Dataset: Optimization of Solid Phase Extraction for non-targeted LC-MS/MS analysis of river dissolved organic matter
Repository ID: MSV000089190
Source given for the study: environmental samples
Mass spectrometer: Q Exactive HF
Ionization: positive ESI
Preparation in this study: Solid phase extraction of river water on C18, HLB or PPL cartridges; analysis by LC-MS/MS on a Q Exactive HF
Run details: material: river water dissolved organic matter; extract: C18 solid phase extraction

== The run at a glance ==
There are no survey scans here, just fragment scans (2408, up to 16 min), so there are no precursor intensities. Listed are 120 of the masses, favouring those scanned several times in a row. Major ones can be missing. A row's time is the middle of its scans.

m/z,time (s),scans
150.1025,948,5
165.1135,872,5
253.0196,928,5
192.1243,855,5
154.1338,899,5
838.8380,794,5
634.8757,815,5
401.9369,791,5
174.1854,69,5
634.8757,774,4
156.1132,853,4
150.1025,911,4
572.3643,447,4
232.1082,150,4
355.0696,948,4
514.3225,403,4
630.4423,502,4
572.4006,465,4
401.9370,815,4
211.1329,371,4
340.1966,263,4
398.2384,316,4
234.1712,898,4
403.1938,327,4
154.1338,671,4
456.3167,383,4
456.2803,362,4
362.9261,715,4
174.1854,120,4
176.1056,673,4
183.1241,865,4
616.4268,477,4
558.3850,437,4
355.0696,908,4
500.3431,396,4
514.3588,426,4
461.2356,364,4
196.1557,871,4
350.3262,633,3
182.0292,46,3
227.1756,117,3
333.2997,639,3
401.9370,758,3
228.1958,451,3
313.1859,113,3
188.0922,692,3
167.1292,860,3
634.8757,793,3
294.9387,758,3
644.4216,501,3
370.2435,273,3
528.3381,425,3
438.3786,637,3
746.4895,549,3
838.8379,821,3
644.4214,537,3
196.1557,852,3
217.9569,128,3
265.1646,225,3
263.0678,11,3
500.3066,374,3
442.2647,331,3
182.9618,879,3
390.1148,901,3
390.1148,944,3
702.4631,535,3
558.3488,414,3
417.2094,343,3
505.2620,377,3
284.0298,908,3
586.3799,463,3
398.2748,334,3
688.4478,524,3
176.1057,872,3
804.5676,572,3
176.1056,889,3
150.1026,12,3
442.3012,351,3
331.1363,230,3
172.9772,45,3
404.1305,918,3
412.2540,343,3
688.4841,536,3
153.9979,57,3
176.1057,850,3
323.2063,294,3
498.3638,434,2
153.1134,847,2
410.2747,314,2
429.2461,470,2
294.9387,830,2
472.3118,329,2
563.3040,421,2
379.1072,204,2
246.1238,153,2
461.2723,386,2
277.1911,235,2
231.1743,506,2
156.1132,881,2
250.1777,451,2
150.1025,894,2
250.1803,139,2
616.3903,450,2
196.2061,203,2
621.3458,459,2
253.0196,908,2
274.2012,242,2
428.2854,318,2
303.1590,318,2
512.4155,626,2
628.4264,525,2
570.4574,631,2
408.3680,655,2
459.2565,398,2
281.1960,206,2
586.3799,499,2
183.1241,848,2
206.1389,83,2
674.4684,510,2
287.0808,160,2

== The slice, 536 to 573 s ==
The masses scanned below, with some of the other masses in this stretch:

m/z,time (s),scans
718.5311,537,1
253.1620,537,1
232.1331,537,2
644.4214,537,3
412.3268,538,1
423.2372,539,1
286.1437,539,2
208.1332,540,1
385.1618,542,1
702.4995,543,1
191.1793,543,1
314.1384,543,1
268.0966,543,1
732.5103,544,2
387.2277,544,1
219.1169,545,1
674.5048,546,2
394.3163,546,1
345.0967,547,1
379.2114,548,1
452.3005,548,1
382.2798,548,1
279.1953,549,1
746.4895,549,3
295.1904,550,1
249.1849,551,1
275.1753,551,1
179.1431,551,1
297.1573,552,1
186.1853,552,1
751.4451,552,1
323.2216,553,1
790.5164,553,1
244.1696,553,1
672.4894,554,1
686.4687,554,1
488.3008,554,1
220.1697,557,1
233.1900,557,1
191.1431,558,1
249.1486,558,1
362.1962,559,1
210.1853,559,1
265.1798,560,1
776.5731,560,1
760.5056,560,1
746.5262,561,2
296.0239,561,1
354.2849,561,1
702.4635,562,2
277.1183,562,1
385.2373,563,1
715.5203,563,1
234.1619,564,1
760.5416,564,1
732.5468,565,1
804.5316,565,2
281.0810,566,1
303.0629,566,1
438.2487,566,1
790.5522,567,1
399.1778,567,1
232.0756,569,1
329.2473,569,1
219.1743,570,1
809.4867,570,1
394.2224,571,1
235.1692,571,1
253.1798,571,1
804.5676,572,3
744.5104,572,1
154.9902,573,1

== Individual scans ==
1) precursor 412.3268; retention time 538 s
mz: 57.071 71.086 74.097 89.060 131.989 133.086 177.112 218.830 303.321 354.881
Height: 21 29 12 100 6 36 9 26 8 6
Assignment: C20H46NO7+; most likely C20H42O7 as [M+NH4]+. No structure assigned. Likely class: Organooxygen compounds.
Ranked candidates for C20H42O7 [M+NH4]+: CCCCCCCCOCCOCCOCCOCCOCCOCCO 0.47; CCCCC(CC)COCCOCCOCCOCCOCCOCCO 0.04; not listed 0.49
Assigned peaks: 57.071: C4H9+; 71.086: C5H11+; 89.060: C4H9O2+; 133.086: C6H13O3+; 177.112: C8H17O4+

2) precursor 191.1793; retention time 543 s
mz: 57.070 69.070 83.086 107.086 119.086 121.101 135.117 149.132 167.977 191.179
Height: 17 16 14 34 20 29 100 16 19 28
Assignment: Ion formula C14H23+; adduct and structure open.
Assigned peaks: 57.070: C4H9+; 69.070: C5H9+; 83.086: C6H11+; 107.086: C8H11+ (C6H12 lost); 119.086: C9H11+ (C5H12 lost); 121.101: C9H13+ (C5H10 lost); 135.117: C10H15+ (C4H8 lost); 149.132: C11H17+ (C3H6 lost); 191.179: C14H23+ precursor

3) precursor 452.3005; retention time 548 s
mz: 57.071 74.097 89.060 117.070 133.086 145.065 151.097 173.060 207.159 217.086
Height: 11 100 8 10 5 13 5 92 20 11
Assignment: Level 4: C25H42NO6+.
Assigned peaks: 57.071: C4H9+; 74.097: C4H12N+; 117.070: C9H9+; 145.065: C10H9O+; 151.097: C6H15O4+; 173.060: C11H9O2+; 207.159: C10H23O4+; 217.086: C13H13O3+

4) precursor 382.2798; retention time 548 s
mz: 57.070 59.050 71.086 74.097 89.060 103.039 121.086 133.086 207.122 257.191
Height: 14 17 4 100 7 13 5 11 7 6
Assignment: Ion formula C18H40NO7+; adduct and structure open.
Assigned peaks: 57.070: C4H9+; 59.050: C3H7O+; 71.086: C5H11+; 89.060: C4H9O2+; 103.039: C4H7O3+; 121.086: C5H13O3+; 133.086: C6H13O3+; 207.122: C9H19O5+

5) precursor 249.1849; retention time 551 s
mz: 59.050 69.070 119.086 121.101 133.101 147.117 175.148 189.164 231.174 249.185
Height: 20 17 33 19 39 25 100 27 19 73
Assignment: Level 3: related to the [M+H-H2O]+ ion of Walleminone, C=C1CC(O)C(O)C(C)C(=O)CC2C1CC2(C)C, with +CH2 (+14.0157 Da). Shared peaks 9, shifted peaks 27. That gives C16H25O2+. Likely change: one more CH2 (methylated form or homolog). The formula is firmer than the structure.
Assigned peaks: 69.070: C5H9+; 119.086: C9H11+; 121.101: C9H13+; 133.101: C10H13+; 147.117: C11H15+; 175.148: C13H19+ (C3H6O2 lost); 189.164: C14H21+ (C2H4O2 lost); 231.174: C16H23O+ (H2O lost); 249.185: C16H25O2+ precursor

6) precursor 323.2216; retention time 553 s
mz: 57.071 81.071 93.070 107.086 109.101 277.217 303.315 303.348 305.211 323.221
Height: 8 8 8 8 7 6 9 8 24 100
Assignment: Ion formula C19H31O4+; adduct and structure open.
Assigned peaks: 57.071: C4H9+; 81.071: C6H9+; 93.070: C7H9+; 107.086: C8H11+; 109.101: C8H13+; 277.217: C18H29O2+ (CH2O2 lost); 305.211: C19H29O3+ (H2O lost); 323.221: C19H31O4+ precursor

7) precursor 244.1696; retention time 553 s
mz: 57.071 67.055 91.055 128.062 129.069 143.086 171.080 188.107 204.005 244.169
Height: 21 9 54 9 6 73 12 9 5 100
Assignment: Tentatively Isobutylphendienamide, CC(C)CNC(=O)C=CC=CCc1ccccc1 (C16H21NO, [M+H]+).
Ranked candidates for C16H21NO [M+H]+: Isobutylphendienamide, CC(C)CNC(=O)C=CC=CCc1ccccc1 0.62; not listed 0.38
Assigned peaks: 57.071: C4H9+; 67.055: C5H7+; 91.055: C7H7+; 128.062: C10H8+•; 129.069: C10H9+; 143.086: C11H11+; 171.080: C12H11O+ (C4H11N lost); 188.107: C12H14NO+ (C4H8 lost); 244.169: C16H22NO+ precursor

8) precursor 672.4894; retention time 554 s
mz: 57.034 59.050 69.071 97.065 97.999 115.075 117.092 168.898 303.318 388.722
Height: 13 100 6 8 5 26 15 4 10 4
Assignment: C33H70NO12+; most likely C33H66O12 as [M+NH4]+. No structure assigned. Likely class: Organooxygen compounds.
Ranked candidates for C33H66O12 [M+NH4]+: CC(O)COC(C)COC(C)COC(C)COC(C)COC(C)COC(C)COC(C)COC(C)COC(C)COCC1CO1 (in silico) 0.08; CC(CO)OCC(C)OCC(C)OCC(C)OCC(C)OCC(C)OCC(C)OCC(C)OCC(C)OCC(C)OCC1CO1 (in silico) 0.03; not listed 0.89
Assigned peaks: 57.034: C3H5O+; 59.050: C3H7O+; 69.071: C5H9+; 97.065: C6H9O+; 115.075: C6H11O2+; 117.092: C6H13O2+

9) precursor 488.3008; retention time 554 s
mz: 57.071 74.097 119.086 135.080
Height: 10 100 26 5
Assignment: By mass alone: 135.080 C9H11O+, 119.086 C9H11+. Formula: undetermined. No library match.

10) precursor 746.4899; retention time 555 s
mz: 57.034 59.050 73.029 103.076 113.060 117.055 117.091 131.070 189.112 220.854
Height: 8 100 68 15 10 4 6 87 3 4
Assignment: Ion formula probably C35H72NO15+.
Assigned peaks: 57.034: C3H5O+; 59.050: C3H7O+; 73.029: C3H5O2+; 103.076: C5H11O2+; 113.060: C6H9O2+; 117.055: C5H9O3+; 117.091: C6H13O2+; 131.070: C6H11O3+

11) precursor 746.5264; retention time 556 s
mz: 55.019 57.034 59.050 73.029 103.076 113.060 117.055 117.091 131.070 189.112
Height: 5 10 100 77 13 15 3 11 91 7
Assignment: Tentatively CC(O)COC(C)COC(C)COC(C)COC(C)COC(C)COC(C)COC(C)COC(C)COC(C)COC(C)COCCC(=O)O (C36H72O14, [M+NH4]+).
Ranked candidates for C36H72O14 [M+NH4]+: CC(O)COC(C)COC(C)COC(C)COC(C)COC(C)COC(C)COC(C)COC(C)COC(C)COC(C)COCCC(=O)O 0.67; not listed 0.33
Assigned peaks: 55.019: C3H3O+; 57.034: C3H5O+; 59.050: C3H7O+; 73.029: C3H5O2+; 103.076: C5H11O2+; 113.060: C6H9O2+; 117.091: C6H13O2+; 131.070: C6H11O3+; 189.112: C9H17O4+

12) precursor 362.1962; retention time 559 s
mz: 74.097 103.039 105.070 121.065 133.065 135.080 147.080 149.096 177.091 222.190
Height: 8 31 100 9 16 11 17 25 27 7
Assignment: Ion formula C20H28NO5+; adduct and structure open.
Assigned peaks: 103.039: C4H7O3+; 105.070: C8H9+; 121.065: C8H9O+; 133.065: C9H9O+; 135.080: C9H11O+; 147.080: C10H11O+; 149.096: C10H13O+; 177.091: C11H13O2+

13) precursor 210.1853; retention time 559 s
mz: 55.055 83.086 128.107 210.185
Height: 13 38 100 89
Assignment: Ion formula C13H24NO+; adduct and structure open.
Ranked candidates for C13H23NO [M+H]+: N,N-dicyclohexylformamide, O=CN(C1CCCCC1)C1CCCCC1 0.22; N-cyclohexylcyclohexanecarboxamide, O=C(NC1CCCCC1)C1CCCCC1 0.05; not listed 0.73
Assigned peaks: 55.055: C4H7+; 83.086: C6H11+; 128.107: C7H14NO+ (C6H10 lost); 210.185: C13H24NO+ precursor

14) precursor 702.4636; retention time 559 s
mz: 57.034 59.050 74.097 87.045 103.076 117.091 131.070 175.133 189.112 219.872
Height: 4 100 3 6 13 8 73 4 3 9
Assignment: C33H68NO14+; most likely C33H64O14 as [M+NH4]+. No structure assigned. Likely class: Carboxylic acids and derivatives.
Assigned peaks: 59.050: C3H7O+; 87.045: C4H7O2+; 103.076: C5H11O2+; 117.091: C6H13O2+; 131.070: C6H11O3+; 175.133: C9H19O3+

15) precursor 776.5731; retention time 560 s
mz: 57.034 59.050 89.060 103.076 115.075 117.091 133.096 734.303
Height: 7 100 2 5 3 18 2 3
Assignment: By mass alone: 117.091 C6H13O2+, 103.076 C5H11O2+. Formula: undetermined. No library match.

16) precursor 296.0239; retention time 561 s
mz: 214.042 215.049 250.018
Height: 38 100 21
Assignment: Likely Diclofenac, O=C(O)Cc1ccccc1Nc1c(Cl)cccc1Cl (C14H11Cl2NO2, [M+H]+). Likely class: Benzene and substituted derivatives.
Ranked candidates for C14H11Cl2NO2 [M+H]+: Diclofenac, O=C(O)Cc1ccccc1Nc1c(Cl)cccc1Cl 0.80; 2-[3-amino-2-(2,6-dichlorophenyl)phenyl]acetic acid, Nc1cccc(CC(=O)O)c1-c1c(Cl)cccc1Cl 0.05; not listed 0.15
Assigned peaks: 214.042: C13H9ClN+ (CH3ClO2 lost); 215.049: C13H10ClN+•; 250.018: C13H10Cl2N+ (CH2O2 lost)

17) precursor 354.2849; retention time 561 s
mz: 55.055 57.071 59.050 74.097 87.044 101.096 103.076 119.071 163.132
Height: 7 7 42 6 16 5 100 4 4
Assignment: C17H40NO6+; most likely C17H36O6 as [M+NH4]+. No structure assigned. Likely class: Organooxygen compounds.
Ranked candidates for C17H36O6 [M+NH4]+: CCCCOCCOCCOCOCCOCCOCCCC 0.42; not listed 0.58
Assigned peaks: 55.055: C4H7+; 57.071: C4H9+; 59.050: C3H7O+; 87.044: C4H7O2+; 101.096: C6H13O+; 103.076: C5H11O2+; 163.132: C8H19O3+

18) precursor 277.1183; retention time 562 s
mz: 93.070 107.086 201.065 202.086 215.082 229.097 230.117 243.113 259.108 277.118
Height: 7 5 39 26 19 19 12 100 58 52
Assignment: C14H17N2O4+; most likely C14H16N2O4 as [M+H]+. No structure assigned.

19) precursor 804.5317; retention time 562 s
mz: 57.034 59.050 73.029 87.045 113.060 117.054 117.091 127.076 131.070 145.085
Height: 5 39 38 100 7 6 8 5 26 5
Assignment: By mass alone: 131.070 C6H11O3+, 127.076 C7H11O2+, 117.091 C6H13O2+, 117.054 C5H9O3+, 113.060 C6H9O2+, 87.045 C4H7O2+. Formula: undetermined. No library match.

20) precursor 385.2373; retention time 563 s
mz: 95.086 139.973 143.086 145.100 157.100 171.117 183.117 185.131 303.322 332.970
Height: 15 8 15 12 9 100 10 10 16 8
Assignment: Formula candidates: C24H33O4+ 0.54. Under C24H33O4+: assigned product ions: 183.117 C14H15+, 171.117 C13H15+, 143.086 C11H11+, 95.086 C7H11+. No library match.

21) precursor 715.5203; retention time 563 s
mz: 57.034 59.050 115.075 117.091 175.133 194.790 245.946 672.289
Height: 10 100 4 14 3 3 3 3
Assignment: Likely PPG (12), CC(O)COC(C)COC(C)COC(C)COC(C)COC(C)COC(C)COC(C)COC(C)COC(C)COC(C)COC(C)CO (C36H74O13, [M+H]+). Likely class: Organooxygen compounds.
Ranked candidates for C36H74O13 [M+H]+: PPG (12), CC(O)COC(C)COC(C)COC(C)COC(C)COC(C)COC(C)COC(C)COC(C)COC(C)COC(C)COC(C)CO 0.88; not listed 0.12
Assigned peaks: 57.034: C3H5O+; 59.050: C3H7O+; 117.091: C6H13O2+

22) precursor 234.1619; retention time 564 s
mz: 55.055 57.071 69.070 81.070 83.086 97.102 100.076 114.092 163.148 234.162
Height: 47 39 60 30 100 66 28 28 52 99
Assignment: Ion formula probably C12H25ClNO+.
Ranked candidates for C12H24ClNO [M+H]+: 12-chlorododecanamide, NC(=O)CCCCCCCCCCCCl 0.37; not listed 0.63
Assigned peaks: 55.055: C4H7+; 57.071: C4H9+; 69.070: C5H9+; 81.070: C6H9+; 83.086: C6H11+; 97.102: C7H13+; 100.076: C5H10NO+; 114.092: C6H12NO+; 234.162: C12H25ClNO+ precursor

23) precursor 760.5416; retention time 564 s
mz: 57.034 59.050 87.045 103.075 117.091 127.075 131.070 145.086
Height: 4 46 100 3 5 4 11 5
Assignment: Ion formula probably C37H78NO14+.
Assigned peaks: 59.050: C3H7O+; 87.045: C4H7O2+; 117.091: C6H13O2+; 127.075: C7H11O2+; 131.070: C6H11O3+; 145.086: C7H13O3+

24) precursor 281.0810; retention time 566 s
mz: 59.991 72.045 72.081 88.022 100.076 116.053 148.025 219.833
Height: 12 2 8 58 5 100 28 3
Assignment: Likely S-(diethylcarbamothioylsulfanyl) N,N-diethylcarbamothioate, CCN(CC)C(=O)SSC(=S)N(CC)CC (C10H20N2OS3, [M+H]+).
Ranked candidates for C10H20N2OS3 [M+H]+: S-(diethylcarbamothioylsulfanyl) N,N-diethylcarbamothioate, CCN(CC)C(=O)SSC(=S)N(CC)CC 0.73; not listed 0.27
Assigned peaks: 59.991: CH2NS+; 72.081: C4H10N+; 88.022: C3H6NS+; 100.076: C5H10NO+; 116.053: C5H10NS+; 148.025: C5H10NS2+

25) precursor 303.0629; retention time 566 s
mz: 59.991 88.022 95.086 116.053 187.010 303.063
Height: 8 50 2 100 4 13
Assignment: Comes out with scan 24, and the two masses fit one molecule, C10H20N2OS3, as [M+H]+ there and [M+Na]+ here. Tentatively S-(diethylcarbamothioylsulfanyl) N,N-diethylcarbamothioate, CCN(CC)C(=O)SSC(=S)N(CC)CC (C10H20N2OS3, [M+Na]+). This ion alone may not settle the call.
Assigned peaks: 59.991: CH2NS+; 88.022: C3H6NS+; 116.053: C5H10NS+; 303.063: C10H20N2NaOS3+ precursor

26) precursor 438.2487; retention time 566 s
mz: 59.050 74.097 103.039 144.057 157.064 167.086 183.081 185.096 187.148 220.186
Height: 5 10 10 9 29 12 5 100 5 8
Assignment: C23H36NO7+; most likely C23H32O7 as [M+NH4]+. No structure assigned.
Assigned peaks: 59.050: C3H7O+; 103.039: C4H7O3+; 157.064: C11H9O+; 167.086: C13H11+; 183.081: C13H11O+; 185.096: C13H13O+; 187.148: C14H19+

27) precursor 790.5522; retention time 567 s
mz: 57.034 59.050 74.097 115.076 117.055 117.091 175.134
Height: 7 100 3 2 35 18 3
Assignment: By mass alone: 117.091 C6H13O2+, 117.055 C5H9O3+. Formula: undetermined. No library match.

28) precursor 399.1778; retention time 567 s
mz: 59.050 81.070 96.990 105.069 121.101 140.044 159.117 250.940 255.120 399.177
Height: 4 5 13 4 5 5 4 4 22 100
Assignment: Ion formula probably C21H28NaO6+. This scan alone may not settle the call.
Assigned peaks: 59.050: C3H7O+; 81.070: C6H9+; 96.990: C2H2NaO3+; 105.069: C8H9+; 121.101: C9H13+; 159.117: C12H15+; 255.120: C11H20NaO5+; 399.177: C21H28NaO6+ precursor

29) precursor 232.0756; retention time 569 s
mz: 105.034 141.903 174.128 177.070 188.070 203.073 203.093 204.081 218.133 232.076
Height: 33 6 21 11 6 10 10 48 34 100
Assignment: Ion formula probably C16H10NO+.
Ranked candidates for C16H11NO2 [M+H-H2O]+: 2-Cyano-3,3-diphenylacrylic acid, N#CC(C(=O)O)=C(c1ccccc1)c1ccccc1 0.14; not listed 0.86
Assigned peaks: 105.034: C7H5O+; 177.070: C14H9+ (C2HNO lost); 203.073: C15H9N+•; 204.081: C15H10N+ (CO lost); 232.076: C16H10NO+ precursor

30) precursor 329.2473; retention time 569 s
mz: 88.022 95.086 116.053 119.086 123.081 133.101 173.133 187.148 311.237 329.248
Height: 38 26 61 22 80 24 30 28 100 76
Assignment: Ion formula C22H33O2+; adduct and structure open.
Assigned peaks: 95.086: C7H11+; 119.086: C9H11+; 123.081: C8H11O+; 133.101: C10H13+; 173.133: C13H17+; 187.148: C14H19+; 311.237: C22H31O+ (H2O lost); 329.248: C22H33O2+ precursor

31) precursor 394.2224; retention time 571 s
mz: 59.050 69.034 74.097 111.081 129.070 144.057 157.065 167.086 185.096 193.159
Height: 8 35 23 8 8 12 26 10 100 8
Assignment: Ion formula probably C21H32NO6+. This ion alone may not settle the call.
Assigned peaks: 59.050: C3H7O+; 69.034: C4H5O+; 111.081: C7H11O+; 129.070: C10H9+; 144.057: C10H8O+•; 157.065: C11H9O+; 167.086: C13H11+; 185.096: C13H13O+; 193.159: C13H21O+

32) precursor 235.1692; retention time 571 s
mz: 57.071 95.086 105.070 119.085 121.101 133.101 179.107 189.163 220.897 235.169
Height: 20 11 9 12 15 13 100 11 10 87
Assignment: C15H23O2+; most likely C15H22O2 as [M+H]+. No structure assigned.
Assigned peaks: 57.071: C4H9+; 95.086: C7H11+; 105.070: C8H9+; 119.085: C9H11+; 121.101: C9H13+; 133.101: C10H13+; 179.107: C11H15O2+ (C4H8 lost); 189.163: C14H21+ (CH2O2 lost); 235.169: C15H23O2+ precursor

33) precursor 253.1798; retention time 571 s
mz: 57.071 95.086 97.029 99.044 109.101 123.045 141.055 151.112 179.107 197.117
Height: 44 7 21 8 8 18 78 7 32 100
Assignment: C15H25O3+; most likely C15H24O3 as [M+H]+. No structure assigned.
Ranked candidates for C15H24O3 [M+H]+: 5,7-ditert-butyl-8-oxabicyclo[3.2.1]octane-3,6-dione, CC(C)(C)C1C(=O)C2(C(C)(C)C)CC(=O)CC1O2 0.09; CC(C)(C)CC(=O)C=CC=CC(=O)OC(C)(C)C (in silico) 0.04; not listed 0.87
Assigned peaks: 57.071: C4H9+; 95.086: C7H11+; 97.029: C5H5O2+; 99.044: C5H7O2+; 109.101: C8H13+; 123.045: C7H7O2+; 141.055: C7H9O3+; 151.112: C10H15O+; 179.107: C11H15O2+ (C4H10O lost); 197.117: C11H17O3+ (C4H8 lost)

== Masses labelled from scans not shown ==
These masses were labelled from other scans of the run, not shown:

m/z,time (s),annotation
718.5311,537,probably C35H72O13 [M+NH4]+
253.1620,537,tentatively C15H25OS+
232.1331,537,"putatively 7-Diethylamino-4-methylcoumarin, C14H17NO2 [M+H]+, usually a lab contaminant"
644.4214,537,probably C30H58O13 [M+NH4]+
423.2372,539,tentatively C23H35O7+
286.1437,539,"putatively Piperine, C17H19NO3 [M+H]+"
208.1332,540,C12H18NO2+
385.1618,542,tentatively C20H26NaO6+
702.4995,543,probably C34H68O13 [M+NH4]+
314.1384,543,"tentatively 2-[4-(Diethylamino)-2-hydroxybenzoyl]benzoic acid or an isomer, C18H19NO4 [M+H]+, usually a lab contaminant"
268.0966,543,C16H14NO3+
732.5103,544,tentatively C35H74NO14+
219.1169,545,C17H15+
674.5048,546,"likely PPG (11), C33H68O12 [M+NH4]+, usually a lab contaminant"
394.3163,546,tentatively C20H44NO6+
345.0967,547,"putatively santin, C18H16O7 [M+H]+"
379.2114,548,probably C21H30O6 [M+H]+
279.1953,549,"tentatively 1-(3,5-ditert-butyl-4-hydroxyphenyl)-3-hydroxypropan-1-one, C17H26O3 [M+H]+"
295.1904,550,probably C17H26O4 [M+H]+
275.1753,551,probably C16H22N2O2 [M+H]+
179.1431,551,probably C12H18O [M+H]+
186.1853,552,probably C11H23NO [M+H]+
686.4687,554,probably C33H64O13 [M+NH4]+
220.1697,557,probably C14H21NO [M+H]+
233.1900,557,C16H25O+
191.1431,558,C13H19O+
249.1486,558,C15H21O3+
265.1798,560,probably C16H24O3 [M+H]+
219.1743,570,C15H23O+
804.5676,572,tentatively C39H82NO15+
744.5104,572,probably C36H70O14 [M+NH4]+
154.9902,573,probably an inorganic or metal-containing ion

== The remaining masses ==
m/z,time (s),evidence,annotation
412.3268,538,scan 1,probably C20H42O7 [M+NH4]+
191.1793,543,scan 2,C14H23+
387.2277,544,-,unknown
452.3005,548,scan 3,C25H42NO6+
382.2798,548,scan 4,C18H40NO7+
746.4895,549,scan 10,tentatively C35H72NO15+
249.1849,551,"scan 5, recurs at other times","C16H25O2+ (perhaps background, or a peak's tail)"
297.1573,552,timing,probably [M+Na]+ of the molecule that gives 275.1753 (C16H22N2O2)
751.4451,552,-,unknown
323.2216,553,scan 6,C19H31O4+
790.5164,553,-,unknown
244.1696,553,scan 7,"tentatively Isobutylphendienamide, C16H21NO [M+H]+"
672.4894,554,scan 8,probably C33H66O12 [M+NH4]+
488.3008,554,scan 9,unknown
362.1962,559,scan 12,C20H28NO5+
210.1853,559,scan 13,C13H24NO+
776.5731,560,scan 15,unknown
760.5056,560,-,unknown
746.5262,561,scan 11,"tentatively CC(O)COC(C)COC(C)COC(C)COC(C)COC(C)COC(C)COC(C)COC(C)COC(C)COC(C)COCCC(=O)O, C36H72O14 [M+NH4]+, usually a lab contaminant"
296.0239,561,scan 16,"likely Diclofenac, C14H11Cl2NO2 [M+H]+"
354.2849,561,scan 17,probably C17H36O6 [M+NH4]+
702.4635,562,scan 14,probably C33H64O14 [M+NH4]+
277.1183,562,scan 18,probably C14H16N2O4 [M+H]+
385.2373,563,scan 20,unknown
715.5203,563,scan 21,"likely PPG (12), C36H74O13 [M+H]+, usually a lab contaminant"
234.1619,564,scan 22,tentatively C12H25ClNO+
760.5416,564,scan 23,tentatively C37H78NO14+
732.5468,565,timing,"probably [M+NH4]+ of the molecule that gives 715.5203 (likely PPG (12)), usually a lab contaminant"
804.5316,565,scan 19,unknown
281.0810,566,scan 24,"likely S-(diethylcarbamothioylsulfanyl) N,N-diethylcarbamothioate, C10H20N2OS3 [M+H]+, usually a lab contaminant"
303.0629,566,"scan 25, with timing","probably [M+Na]+ of the molecule that gives 281.0810 (C10H20N2OS3), usually a lab contaminant"
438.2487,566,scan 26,probably C23H32O7 [M+NH4]+
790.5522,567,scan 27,unknown
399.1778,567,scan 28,tentatively C21H28NaO6+
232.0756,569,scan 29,tentatively C16H10NO+
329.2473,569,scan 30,C22H33O2+
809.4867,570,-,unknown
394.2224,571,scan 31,tentatively C21H32NO6+
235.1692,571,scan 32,probably C15H22O2 [M+H]+
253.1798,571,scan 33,probably C15H24O3 [M+H]+

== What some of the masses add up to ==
- At 551 s, 2 masses probably come from one molecule, C16H22N2O2: 275.1753 [M+H]+ and 297.1573 [M+Na]+.
- At 563 s, 2 masses probably come from one molecule, likely PPG (12) (C36H74O13), usually a lab contaminant: 715.5203 [M+H]+ and 732.5468 [M+NH4]+.
- At 566 s, 2 masses probably come from one molecule, likely S-(diethylcarbamothioylsulfanyl) N,N-diethylcarbamothioate (C10H20N2OS3), usually a lab contaminant: 281.0810 [M+H]+ and 303.0629 [M+Na]+.